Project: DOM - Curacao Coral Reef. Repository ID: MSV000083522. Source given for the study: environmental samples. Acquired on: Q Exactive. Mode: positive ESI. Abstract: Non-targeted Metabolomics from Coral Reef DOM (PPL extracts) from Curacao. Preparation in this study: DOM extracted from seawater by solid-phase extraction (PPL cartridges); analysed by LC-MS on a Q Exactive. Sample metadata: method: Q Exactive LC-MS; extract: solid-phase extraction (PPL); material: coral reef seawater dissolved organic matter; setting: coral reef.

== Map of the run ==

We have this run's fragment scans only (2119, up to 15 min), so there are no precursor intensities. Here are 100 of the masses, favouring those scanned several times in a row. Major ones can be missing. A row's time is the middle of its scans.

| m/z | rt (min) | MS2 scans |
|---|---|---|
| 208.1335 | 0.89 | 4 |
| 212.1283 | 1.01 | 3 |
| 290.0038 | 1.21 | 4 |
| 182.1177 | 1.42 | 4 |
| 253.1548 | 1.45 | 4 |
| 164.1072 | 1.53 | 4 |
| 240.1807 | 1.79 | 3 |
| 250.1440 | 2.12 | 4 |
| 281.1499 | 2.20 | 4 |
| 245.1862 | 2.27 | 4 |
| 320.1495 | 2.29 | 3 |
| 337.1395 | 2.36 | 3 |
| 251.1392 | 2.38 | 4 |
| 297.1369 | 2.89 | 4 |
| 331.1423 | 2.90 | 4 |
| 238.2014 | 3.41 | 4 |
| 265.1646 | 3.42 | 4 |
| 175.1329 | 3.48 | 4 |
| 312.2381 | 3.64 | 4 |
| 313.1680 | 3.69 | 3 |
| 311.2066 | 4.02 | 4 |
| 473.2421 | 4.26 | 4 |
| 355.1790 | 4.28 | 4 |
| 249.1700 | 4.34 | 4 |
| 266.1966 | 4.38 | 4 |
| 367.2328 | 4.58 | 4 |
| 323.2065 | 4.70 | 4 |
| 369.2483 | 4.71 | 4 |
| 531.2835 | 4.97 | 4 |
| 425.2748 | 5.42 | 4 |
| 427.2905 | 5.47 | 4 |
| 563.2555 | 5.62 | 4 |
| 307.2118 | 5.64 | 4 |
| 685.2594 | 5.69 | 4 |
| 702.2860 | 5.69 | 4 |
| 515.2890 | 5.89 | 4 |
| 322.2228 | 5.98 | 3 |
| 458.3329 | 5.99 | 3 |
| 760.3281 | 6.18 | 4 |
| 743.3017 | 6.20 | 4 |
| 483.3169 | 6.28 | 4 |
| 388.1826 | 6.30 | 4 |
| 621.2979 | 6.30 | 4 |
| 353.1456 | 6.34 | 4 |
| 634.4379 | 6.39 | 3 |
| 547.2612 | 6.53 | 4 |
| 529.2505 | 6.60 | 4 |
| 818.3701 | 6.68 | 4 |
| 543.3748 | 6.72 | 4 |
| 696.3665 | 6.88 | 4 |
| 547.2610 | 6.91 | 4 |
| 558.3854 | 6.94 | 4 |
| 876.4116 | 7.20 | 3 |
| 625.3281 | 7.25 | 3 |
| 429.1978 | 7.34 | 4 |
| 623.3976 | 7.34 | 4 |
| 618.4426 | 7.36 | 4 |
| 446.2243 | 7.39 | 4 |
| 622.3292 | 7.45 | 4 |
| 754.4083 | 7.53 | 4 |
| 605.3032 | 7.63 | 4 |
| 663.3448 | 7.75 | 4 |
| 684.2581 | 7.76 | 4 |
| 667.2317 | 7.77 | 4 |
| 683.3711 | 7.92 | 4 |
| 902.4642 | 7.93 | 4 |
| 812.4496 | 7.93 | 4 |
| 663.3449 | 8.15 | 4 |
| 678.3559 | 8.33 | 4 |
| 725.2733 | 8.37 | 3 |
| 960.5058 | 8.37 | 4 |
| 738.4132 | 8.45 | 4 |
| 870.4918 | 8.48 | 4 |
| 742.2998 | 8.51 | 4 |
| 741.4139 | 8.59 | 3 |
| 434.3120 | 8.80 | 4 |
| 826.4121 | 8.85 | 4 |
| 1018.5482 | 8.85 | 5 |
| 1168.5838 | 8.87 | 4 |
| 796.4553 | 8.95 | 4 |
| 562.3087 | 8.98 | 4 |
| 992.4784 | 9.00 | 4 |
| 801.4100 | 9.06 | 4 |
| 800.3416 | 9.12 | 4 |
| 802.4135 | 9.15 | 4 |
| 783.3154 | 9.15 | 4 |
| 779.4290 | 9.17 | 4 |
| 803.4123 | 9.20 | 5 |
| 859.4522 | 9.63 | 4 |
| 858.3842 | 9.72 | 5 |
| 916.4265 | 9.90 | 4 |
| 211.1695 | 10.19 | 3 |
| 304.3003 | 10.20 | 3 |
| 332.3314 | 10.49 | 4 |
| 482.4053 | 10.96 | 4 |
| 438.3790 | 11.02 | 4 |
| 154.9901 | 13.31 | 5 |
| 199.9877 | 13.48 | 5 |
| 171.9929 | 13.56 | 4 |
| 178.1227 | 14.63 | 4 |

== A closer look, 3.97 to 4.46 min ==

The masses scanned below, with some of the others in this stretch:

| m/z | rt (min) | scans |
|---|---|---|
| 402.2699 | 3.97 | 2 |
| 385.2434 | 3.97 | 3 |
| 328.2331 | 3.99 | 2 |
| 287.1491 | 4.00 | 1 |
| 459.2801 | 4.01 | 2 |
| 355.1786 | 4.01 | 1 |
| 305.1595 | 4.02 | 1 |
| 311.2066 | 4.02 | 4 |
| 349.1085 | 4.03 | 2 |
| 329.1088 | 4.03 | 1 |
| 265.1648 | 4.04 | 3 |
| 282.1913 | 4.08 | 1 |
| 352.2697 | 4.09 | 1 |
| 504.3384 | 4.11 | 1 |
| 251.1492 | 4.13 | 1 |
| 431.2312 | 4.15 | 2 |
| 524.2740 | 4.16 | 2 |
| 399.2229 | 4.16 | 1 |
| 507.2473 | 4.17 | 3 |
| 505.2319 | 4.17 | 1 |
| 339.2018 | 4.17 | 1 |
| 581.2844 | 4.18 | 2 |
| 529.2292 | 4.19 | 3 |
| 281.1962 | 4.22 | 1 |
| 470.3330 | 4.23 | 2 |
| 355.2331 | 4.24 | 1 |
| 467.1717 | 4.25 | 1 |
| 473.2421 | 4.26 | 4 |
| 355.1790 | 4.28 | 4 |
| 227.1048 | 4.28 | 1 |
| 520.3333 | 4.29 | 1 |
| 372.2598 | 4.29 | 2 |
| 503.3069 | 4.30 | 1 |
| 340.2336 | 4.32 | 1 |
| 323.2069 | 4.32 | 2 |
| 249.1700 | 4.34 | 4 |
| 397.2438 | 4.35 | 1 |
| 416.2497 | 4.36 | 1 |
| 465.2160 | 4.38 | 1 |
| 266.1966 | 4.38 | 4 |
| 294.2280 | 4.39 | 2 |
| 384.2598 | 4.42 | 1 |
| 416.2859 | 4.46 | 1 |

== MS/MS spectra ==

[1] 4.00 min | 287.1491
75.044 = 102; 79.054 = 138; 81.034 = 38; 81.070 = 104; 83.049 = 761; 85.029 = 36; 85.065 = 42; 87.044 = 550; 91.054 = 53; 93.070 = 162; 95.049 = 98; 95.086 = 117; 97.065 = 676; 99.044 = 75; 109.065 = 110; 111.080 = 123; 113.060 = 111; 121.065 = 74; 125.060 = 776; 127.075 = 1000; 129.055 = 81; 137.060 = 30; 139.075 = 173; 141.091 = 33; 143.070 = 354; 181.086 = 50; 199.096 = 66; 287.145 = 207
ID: Ion formula C14H23O6+; adduct and structure open.
Annotated peaks:
- 75.044 C3H7O2+
- 79.054 C6H7+
- 81.070 C6H9+
- 83.049 C5H7O+
- 85.065 C5H9O+
- 87.044 C4H7O2+
- 91.054 C7H7+
- 93.070 C7H9+
- 95.049 C6H7O+
- 95.086 C7H11+
- 97.065 C6H9O+
- 99.044 C5H7O2+
- 109.065 C7H9O+
- 111.080 C7H11O+
- 113.060 C6H9O2+
- 121.065 C8H9O+
- 125.060 C7H9O2+
- 127.075 C7H11O2+
- 129.055 C6H9O3+
- 139.075 C8H11O2+
- 143.070 C7H11O3+
- 181.086 C10H13O3+
- 199.096 C10H15O4+ loss of C4H8O2

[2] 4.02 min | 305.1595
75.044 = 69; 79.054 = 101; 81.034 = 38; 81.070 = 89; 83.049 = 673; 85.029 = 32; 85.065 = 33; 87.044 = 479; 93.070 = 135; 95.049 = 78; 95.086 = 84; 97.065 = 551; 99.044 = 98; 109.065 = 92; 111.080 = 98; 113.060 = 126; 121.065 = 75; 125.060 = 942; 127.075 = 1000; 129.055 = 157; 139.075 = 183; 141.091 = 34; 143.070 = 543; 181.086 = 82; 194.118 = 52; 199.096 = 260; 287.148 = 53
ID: Ion formula probably C14H25O7+.
Annotated peaks:
- 75.044 C3H7O2+
- 79.054 C6H7+
- 81.070 C6H9+
- 83.049 C5H7O+
- 87.044 C4H7O2+
- 93.070 C7H9+
- 95.049 C6H7O+
- 95.086 C7H11+
- 97.065 C6H9O+
- 99.044 C5H7O2+
- 109.065 C7H9O+
- 111.080 C7H11O+
- 113.060 C6H9O2+
- 121.065 C8H9O+
- 125.060 C7H9O2+
- 127.075 C7H11O2+
- 129.055 C6H9O3+
- 139.075 C8H11O2+
- 143.070 C7H11O3+
- 199.096 C10H15O4+
- 287.148 C14H23O6+ loss of H2O

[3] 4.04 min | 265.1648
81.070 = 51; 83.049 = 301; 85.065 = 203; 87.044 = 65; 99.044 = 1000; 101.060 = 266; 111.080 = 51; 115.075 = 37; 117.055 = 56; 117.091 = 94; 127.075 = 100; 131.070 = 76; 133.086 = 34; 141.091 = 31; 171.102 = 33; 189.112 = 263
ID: Ion formula C12H25O6+; adduct and structure open.
Annotated peaks:
- 81.070 C6H9+
- 83.049 C5H7O+
- 85.065 C5H9O+
- 87.044 C4H7O2+
- 99.044 C5H7O2+
- 101.060 C5H9O2+
- 111.080 C7H11O+
- 117.055 C5H9O3+
- 117.091 C6H13O2+
- 127.075 C7H11O2+
- 131.070 C6H11O3+
- 189.112 C9H17O4+ loss of C3H8O2

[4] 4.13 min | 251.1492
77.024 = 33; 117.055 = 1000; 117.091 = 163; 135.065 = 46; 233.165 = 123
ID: C11H23O6+; most likely C11H22O6 as [M+H]+. No structure assigned.
Annotated peaks:
- 117.055 C5H9O3+
- 117.091 C6H13O2+
- 135.065 C5H11O4+

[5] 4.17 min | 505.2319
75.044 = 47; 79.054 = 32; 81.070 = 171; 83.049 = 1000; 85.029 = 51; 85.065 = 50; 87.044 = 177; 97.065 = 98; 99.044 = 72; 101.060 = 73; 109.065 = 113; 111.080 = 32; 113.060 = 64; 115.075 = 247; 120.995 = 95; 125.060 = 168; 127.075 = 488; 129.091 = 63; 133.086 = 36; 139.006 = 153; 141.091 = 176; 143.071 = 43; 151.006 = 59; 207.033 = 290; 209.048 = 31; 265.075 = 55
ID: Fragments with one fitting formula: 141.091 C8H13O2+, 129.091 C7H13O2+, 127.075 C7H11O2+, 125.060 C7H9O2+, 115.075 C6H11O2+, 113.060 C6H9O2+, 109.065 C7H9O+, 101.060 C5H9O2+, 99.044 C5H7O2+, 97.065 C6H9O+, 87.044 C4H7O2+, 85.029 C4H5O2+, 83.049 C5H7O+, 81.070 C6H9+.

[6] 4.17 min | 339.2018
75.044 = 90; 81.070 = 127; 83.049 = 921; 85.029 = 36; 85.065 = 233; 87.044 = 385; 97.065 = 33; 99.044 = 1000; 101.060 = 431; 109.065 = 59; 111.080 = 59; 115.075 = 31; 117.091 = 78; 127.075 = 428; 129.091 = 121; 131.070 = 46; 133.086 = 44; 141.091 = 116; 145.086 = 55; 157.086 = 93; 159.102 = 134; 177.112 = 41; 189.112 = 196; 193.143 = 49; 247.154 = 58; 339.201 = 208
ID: C15H31O8+; most likely C15H30O8 as [M+H]+. No structure assigned.
Annotated peaks:
- 75.044 C3H7O2+
- 81.070 C6H9+
- 83.049 C5H7O+
- 85.065 C5H9O+
- 87.044 C4H7O2+
- 99.044 C5H7O2+
- 101.060 C5H9O2+
- 109.065 C7H9O+
- 111.080 C7H11O+
- 117.091 C6H13O2+
- 127.075 C7H11O2+
- 129.091 C7H13O2+
- 131.070 C6H11O3+
- 133.086 C6H13O3+
- 141.091 C8H13O2+
- 145.086 C7H13O3+
- 157.086 C8H13O3+
- 159.102 C8H15O3+
- 177.112 C8H17O4+
- 189.112 C9H17O4+
- 193.143 C9H21O4+
- 247.154 C12H23O5+ loss of C3H8O3
- 339.201 precursor

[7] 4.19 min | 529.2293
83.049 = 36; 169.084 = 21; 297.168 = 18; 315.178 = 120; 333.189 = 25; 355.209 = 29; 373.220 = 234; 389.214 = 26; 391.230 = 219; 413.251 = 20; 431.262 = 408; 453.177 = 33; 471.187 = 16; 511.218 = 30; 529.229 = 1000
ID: Ion formula probably C20H42NaO12S+. This ion alone may not settle the call.
Annotated peaks:
- 83.049 C5H7O+
- 169.084 C7H14NaO3+
- 315.178 C14H28NaO6+
- 333.189 C14H30NaO7+
- 373.220 C17H34NaO7+
- 389.214 C17H34NaO8+
- 391.230 C17H36NaO8+
- 431.262 C20H40NaO8+ loss of H2O4S
- 453.177 C17H34NaO10S+ loss of C3H8O2
- 511.218 C20H40NaO11S+ loss of H2O
- 529.229 precursor

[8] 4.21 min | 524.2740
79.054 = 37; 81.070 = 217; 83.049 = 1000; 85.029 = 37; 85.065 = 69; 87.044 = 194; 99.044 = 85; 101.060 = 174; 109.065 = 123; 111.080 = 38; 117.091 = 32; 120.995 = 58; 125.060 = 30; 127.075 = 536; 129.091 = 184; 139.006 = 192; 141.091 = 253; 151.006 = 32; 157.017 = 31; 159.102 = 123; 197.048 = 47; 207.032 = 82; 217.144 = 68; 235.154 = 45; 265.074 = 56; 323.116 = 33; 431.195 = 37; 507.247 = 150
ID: Ion formula probably C20H46NO12S+.
Annotated peaks:
- 81.070 C6H9+
- 83.049 C5H7O+
- 85.065 C5H9O+
- 87.044 C4H7O2+
- 99.044 C5H7O2+
- 101.060 C5H9O2+
- 109.065 C7H9O+
- 120.995 C3H5O3S+
- 127.075 C7H11O2+
- 129.091 C7H13O2+
- 139.006 C3H7O4S+
- 141.091 C8H13O2+
- 159.102 C8H15O3+
- 197.048 C6H13O5S+
- 207.032 C7H11O5S+
- 217.144 C11H21O4+
- 235.154 C11H23O5+
- 265.074 C10H17O6S+
- 507.247 C20H43O12S+ loss of NH3

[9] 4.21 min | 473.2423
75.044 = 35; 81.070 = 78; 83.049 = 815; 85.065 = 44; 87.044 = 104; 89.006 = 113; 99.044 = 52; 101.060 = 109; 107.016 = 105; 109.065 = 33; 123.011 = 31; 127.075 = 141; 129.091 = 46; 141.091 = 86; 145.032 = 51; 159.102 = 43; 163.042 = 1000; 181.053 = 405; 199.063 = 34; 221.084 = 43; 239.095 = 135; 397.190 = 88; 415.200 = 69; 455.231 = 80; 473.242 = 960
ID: Tentative formulas, best first: C20H41O10S+ 0.23. Fragments with one fitting formula: 141.091 C8H13O2+, 127.075 C7H11O2+, 101.060 C5H9O2+, 99.044 C5H7O2+, 87.044 C4H7O2+, 83.049 C5H7O+, 81.070 C6H9+.

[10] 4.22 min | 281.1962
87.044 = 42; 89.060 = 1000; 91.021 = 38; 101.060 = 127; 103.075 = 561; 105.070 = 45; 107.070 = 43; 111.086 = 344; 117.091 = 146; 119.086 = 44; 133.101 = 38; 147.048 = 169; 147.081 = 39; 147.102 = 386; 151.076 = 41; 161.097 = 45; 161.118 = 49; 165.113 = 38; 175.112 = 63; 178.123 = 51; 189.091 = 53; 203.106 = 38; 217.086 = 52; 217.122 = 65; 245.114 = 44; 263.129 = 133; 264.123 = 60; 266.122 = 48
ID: C13H29O6+; most likely C13H28O6 as [M+H]+. No structure assigned. Likely class: Organooxygen compounds.
Annotated peaks:
- 87.044 C4H7O2+
- 89.060 C4H9O2+
- 101.060 C5H9O2+
- 103.075 C5H11O2+
- 105.070 C8H9+
- 107.070 C4H11O3+
- 117.091 C6H13O2+
- 119.086 C9H11+
- 147.102 C7H15O3+
- 151.076 C9H11O2+
- 161.118 C8H17O3+

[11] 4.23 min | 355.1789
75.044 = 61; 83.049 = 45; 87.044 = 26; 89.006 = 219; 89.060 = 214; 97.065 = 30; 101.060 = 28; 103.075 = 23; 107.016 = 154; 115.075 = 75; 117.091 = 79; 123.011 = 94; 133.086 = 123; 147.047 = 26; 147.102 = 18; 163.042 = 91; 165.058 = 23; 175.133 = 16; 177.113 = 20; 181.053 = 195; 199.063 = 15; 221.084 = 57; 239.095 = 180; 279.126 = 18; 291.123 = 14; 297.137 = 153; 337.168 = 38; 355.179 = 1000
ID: Tentative formulas, best first: C15H31O7S+ 0.58. Top candidate: [M+H]+ of C15H30O7S. If C15H31O7S+: peaks explained: 337.168 C15H29O6S+, 297.137 C12H25O6S+, 279.126 C12H23O5S+, 239.095 C9H19O5S+, 221.084 C9H17O4S+, 199.063 C6H15O5S+, 181.053 C6H13O4S+, 175.133 C9H19O3+, 165.058 C6H13O3S+, 163.042 C6H11O3S+, 147.102 C7H15O3+, 147.047 C6H11O2S+, 133.086 C6H13O3+, 123.011 C3H7O3S+, 117.091 C6H13O2+, 115.075 C6H11O2+, 107.016 C3H7O2S+, 103.075 C5H11O2+, 101.060 C5H9O2+, 97.065 C6H9O+, 89.060 C4H9O2+, 89.006 C3H5OS+, 87.044 C4H7O2+, 83.049 C5H7O+, 75.044 C3H7O2+. Losses from the precursor: H2O to 337.168.

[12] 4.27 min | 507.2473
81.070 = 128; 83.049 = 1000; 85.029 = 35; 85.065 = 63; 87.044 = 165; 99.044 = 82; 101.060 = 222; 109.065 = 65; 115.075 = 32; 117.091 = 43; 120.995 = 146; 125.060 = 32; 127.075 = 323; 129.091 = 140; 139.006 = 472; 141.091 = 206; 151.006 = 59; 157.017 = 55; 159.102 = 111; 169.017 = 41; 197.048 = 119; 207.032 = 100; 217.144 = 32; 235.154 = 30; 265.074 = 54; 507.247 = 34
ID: Ion formula probably C20H43O12S+. This ion alone may not settle the call.
Annotated peaks:
- 81.070 C6H9+
- 83.049 C5H7O+
- 85.065 C5H9O+
- 87.044 C4H7O2+
- 99.044 C5H7O2+
- 101.060 C5H9O2+
- 109.065 C7H9O+
- 117.091 C6H13O2+
- 120.995 C3H5O3S+
- 127.075 C7H11O2+
- 129.091 C7H13O2+
- 139.006 C3H7O4S+
- 141.091 C8H13O2+
- 151.006 C4H7O4S+
- 157.017 C3H9O5S+
- 159.102 C8H15O3+
- 169.017 C4H9O5S+
- 197.048 C6H13O5S+
- 207.032 C7H11O5S+
- 265.074 C10H17O6S+
- 507.247 precursor

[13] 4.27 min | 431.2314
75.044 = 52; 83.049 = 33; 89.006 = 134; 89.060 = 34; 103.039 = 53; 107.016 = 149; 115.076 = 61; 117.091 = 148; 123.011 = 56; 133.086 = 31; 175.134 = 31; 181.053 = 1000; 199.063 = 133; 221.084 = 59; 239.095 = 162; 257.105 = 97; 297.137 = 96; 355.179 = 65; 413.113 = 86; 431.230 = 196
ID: Tentative formulas, best first: C18H39O9S+ 0.18. Fragments with one fitting formula: 117.091 C6H13O2+, 115.076 C6H11O2+, 103.039 C4H7O3+, 75.044 C3H7O2+.

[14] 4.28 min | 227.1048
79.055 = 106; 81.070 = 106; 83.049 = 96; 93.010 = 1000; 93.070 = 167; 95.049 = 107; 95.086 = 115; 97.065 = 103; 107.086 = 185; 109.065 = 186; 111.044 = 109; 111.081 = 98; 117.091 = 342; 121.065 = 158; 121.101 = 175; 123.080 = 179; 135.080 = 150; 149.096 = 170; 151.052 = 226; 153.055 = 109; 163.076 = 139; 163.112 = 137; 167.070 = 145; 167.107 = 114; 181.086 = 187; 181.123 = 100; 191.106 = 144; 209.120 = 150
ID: Fragments with one fitting formula: 163.112 C11H15O+, 153.055 C8H9O3+, 149.096 C10H13O+, 135.080 C9H11O+, 123.080 C8H11O+, 121.101 C9H13+, 121.065 C8H9O+, 117.091 C6H13O2+, 111.081 C7H11O+, 111.044 C6H7O2+, 109.065 C7H9O+, 107.086 C8H11+, 97.065 C6H9O+, 95.086 C7H11+, 95.049 C6H7O+, 93.070 C7H9+, 83.049 C5H7O+, 81.070 C6H9+, 79.055 C6H7+.

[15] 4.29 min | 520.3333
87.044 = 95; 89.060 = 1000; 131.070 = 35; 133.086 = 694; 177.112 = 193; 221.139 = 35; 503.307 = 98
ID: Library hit: undecaethylene glycol; C22H46O12; [M+NH4]+; OCCOCCOCCOCCOCCOCCOCCOCCOCCOCCOCCO. Belongs to Organic oxygen compounds > Organooxygen compounds.
Annotated peaks:
- 87.044 C4H7O2+
- 89.060 C4H9O2+ (piece *CCOCCO)
- 131.070 C6H11O3+
- 133.086 C6H13O3+ (piece *CCOCCOCCO)
- 177.112 C8H17O4+ (piece *CCOCCOCCOCCO)
- 221.139 C10H21O5+ (piece *CCOCCOCCOCCOCCO)
- 503.307 C22H47O12+ loss of NH3

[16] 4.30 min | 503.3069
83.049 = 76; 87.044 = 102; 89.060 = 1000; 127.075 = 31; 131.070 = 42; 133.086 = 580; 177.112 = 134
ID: Elutes with scan 15, and together they fit one molecule, C22H46O12, as [M+NH4]+ there and [M+H]+ here. Tentative: undecaethylene glycol (C22H46O12, [M+H]+), OCCOCCOCCOCCOCCOCCOCCOCCOCCOCCOCCO, or a close isomer. Compound class: Organooxygen compounds.
Annotated peaks:
- 87.044 C4H7O2+
- 89.060 C4H9O2+
- 131.070 C6H11O3+
- 133.086 C6H13O3+
- 177.112 C8H17O4+

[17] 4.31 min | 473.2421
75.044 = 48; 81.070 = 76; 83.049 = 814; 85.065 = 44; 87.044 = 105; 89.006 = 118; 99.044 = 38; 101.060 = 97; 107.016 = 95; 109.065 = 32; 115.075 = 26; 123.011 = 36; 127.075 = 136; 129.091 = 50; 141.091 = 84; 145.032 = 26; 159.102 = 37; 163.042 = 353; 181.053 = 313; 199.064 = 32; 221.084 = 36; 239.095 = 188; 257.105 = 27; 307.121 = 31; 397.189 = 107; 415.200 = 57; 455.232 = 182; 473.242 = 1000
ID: Tentative formulas, best first: C20H41O10S+ 0.31. Losses from the precursor: H2O to 455.232. Fragments with one fitting formula: 141.091 C8H13O2+, 129.091 C7H13O2+, 127.075 C7H11O2+, 101.060 C5H9O2+, 87.044 C4H7O2+, 85.065 C5H9O+, 83.049 C5H7O+, 81.070 C6H9+, 75.044 C3H7O2+.

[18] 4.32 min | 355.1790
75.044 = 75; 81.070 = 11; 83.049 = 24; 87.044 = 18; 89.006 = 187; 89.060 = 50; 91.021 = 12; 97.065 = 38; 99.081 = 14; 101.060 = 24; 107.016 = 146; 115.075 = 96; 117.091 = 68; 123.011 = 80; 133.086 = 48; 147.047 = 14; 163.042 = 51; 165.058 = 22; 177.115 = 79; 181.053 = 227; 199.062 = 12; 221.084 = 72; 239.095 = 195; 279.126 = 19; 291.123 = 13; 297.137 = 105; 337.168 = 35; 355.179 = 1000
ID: Tentative formulas, best first: C15H31O7S+ 0.68. Top candidate: [M+H]+ of C15H30O7S. If C15H31O7S+: fragments: 337.168 C15H29O6S+, 297.137 C12H25O6S+, 279.126 C12H23O5S+, 239.095 C9H19O5S+, 221.084 C9H17O4S+, 181.053 C6H13O4S+, 165.058 C6H13O3S+, 163.042 C6H11O3S+, 147.047 C6H11O2S+, 133.086 C6H13O3+, 123.011 C3H7O3S+, 117.091 C6H13O2+, 115.075 C6H11O2+, 107.016 C3H7O2S+, 101.060 C5H9O2+, 99.081 C6H11O+, 97.065 C6H9O+, 91.021 C3H7OS+, 89.060 C4H9O2+, 89.006 C3H5OS+, 87.044 C4H7O2+, 83.049 C5H7O+, 81.070 C6H9+, 75.044 C3H7O2+. Losses from the precursor: H2O to 337.168.

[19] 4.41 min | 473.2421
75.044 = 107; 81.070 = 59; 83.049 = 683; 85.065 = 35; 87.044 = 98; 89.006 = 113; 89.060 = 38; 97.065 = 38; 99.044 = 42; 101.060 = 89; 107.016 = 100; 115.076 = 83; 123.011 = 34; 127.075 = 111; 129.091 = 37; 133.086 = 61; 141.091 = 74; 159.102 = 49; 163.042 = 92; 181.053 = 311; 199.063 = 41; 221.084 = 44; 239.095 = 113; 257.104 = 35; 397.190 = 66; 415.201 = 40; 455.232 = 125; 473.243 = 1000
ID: Ion formula probably C21H37N4O6S+. The call may need more than this one scan.
Annotated peaks:
- 75.044 C3H7O2+
- 81.070 C6H9+
- 83.049 C5H7O+
- 85.065 C5H9O+
- 87.044 C4H7O2+
- 89.006 C3H5OS+
- 97.065 C6H9O+
- 99.044 C5H7O2+
- 101.060 C5H9O2+
- 107.016 C3H7O2S+
- 115.076 C6H11O2+
- 123.011 C3H7O3S+
- 127.075 C7H11O2+
- 129.091 C7H13O2+
- 141.091 C8H13O2+
- 159.102 C8H15O3+
- 163.042 C6H11O3S+
- 181.053 C6H13O4S+
- 199.063 C6H15O5S+
- 221.084 C9H17O4S+
- 239.095 C9H19O5S+
- 397.190 C18H29N4O4S+ loss of C3H8O2
- 415.201 C18H31N4O5S+ loss of C3H6O
- 455.232 C21H35N4O5S+ loss of H2O
- 473.243 precursor

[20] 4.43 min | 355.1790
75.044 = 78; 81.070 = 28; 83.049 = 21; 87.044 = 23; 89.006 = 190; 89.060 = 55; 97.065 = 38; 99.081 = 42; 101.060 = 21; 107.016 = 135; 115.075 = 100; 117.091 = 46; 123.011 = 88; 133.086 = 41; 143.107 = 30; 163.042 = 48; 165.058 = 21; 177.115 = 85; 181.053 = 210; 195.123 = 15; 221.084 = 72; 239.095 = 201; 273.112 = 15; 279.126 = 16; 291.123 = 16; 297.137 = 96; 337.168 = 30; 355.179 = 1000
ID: Tentative formulas, best first: C15H31O7S+ 0.68. Top candidate: [M+H]+ of C15H30O7S. If C15H31O7S+: assigned ions: 337.168 C15H29O6S+, 297.137 C12H25O6S+, 279.126 C12H23O5S+, 239.095 C9H19O5S+, 221.084 C9H17O4S+, 195.123 C8H19O5+, 181.053 C6H13O4S+, 165.058 C6H13O3S+, 163.042 C6H11O3S+, 143.107 C8H15O2+, 133.086 C6H13O3+, 123.011 C3H7O3S+, 117.091 C6H13O2+, 115.075 C6H11O2+, 107.016 C3H7O2S+, 101.060 C5H9O2+, 99.081 C6H11O+, 97.065 C6H9O+, 89.060 C4H9O2+, 89.006 C3H5OS+, 87.044 C4H7O2+, 83.049 C5H7O+, 81.070 C6H9+, 75.044 C3H7O2+. Losses from the precursor: H2O to 337.168.

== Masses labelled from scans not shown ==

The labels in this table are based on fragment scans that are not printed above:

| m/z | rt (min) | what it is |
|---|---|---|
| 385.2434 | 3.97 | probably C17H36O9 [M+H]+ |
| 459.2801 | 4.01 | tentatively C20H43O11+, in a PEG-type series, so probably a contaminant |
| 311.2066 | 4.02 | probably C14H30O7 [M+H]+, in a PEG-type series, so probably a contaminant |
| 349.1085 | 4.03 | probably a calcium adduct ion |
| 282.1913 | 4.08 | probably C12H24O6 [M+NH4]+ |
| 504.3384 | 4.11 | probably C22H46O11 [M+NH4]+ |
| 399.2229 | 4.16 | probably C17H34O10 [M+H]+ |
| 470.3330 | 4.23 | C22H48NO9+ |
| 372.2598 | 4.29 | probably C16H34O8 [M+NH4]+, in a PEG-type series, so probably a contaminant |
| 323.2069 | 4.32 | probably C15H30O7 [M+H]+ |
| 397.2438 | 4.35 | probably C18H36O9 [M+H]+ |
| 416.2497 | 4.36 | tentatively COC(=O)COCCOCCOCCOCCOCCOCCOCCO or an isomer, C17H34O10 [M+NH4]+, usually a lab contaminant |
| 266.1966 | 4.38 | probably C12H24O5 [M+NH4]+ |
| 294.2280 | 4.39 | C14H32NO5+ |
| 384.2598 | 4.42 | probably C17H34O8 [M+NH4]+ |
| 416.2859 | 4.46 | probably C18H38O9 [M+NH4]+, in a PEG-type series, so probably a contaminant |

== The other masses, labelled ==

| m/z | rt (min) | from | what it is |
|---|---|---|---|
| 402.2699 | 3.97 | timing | probably [M+NH4]+ of the molecule that gives 385.2434 (C17H36O9) |
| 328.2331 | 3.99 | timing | probably [M+NH4]+ of the molecule that gives 311.2066 (C14H30O7), in a PEG-type series, so probably a contaminant |
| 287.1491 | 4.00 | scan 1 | C14H23O6+ |
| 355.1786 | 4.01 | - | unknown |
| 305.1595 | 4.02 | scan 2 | tentatively C14H25O7+ |
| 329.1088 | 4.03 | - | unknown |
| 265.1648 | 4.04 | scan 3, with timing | probably [M+H]+ of the molecule that gives 282.1913 (C12H24O6) |
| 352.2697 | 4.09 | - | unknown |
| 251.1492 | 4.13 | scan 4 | probably C11H22O6 [M+H]+ |
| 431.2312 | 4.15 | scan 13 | unknown |
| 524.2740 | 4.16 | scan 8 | tentatively C20H46NO12S+ |
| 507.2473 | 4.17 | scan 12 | tentatively C20H43O12S+ |
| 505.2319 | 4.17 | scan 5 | unknown |
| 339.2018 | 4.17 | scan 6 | probably C15H30O8 [M+H]+ |
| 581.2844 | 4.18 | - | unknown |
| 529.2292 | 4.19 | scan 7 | tentatively C20H42NaO12S+ |
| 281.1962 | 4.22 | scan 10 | probably C13H28O6 [M+H]+ |
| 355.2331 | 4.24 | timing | probably [M+H]+ of the molecule that gives 372.2598 (C16H34O8), in a PEG-type series, so probably a contaminant |
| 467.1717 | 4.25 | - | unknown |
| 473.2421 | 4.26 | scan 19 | tentatively C21H37N4O6S+ |
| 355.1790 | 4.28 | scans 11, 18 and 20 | unknown |
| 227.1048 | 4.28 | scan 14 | unknown |
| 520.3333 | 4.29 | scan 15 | putatively undecaethylene glycol, C22H46O12 [M+NH4]+, usually a lab contaminant |
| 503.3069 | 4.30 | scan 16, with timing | probably [M+H]+ of the molecule that gives 520.3333 (putatively undecaethylene glycol), usually a lab contaminant |
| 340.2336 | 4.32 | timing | probably [M+NH4]+ of the molecule that gives 323.2069 (C15H30O7) |
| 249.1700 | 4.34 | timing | probably [M+H]+ of the molecule that gives 266.1966 (C12H24O5) |
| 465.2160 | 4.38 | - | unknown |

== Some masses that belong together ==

- At 3.97 min, 2 masses probably come from one molecule, C17H36O9: 385.2434 [M+H]+ and 402.2699 [M+NH4]+.
- At 4.02 min, 2 masses probably come from one molecule, C14H30O7, in a PEG-type series, so probably a contaminant: 311.2066 [M+H]+ and 328.2331 [M+NH4]+.
- At 4.08 min, 2 masses probably come from one molecule, C12H24O6: 282.1913 [M+NH4]+ and 265.1648 [M+H]+.
- At 4.29 min, 2 masses probably come from one molecule, putatively undecaethylene glycol (C22H46O12), usually a lab contaminant: 520.3333 [M+NH4]+ and 503.3069 [M+H]+.
- At 4.29 min, 2 masses probably come from one molecule, C16H34O8, in a PEG-type series, so probably a contaminant: 372.2598 [M+NH4]+ and 355.2331 [M+H]+.
- At 4.32 min, 2 masses probably come from one molecule, C15H30O7: 323.2069 [M+H]+ and 340.2336 [M+NH4]+.
- At 4.38 min, 2 masses probably come from one molecule, C12H24O5: 266.1966 [M+NH4]+ and 249.1700 [M+H]+.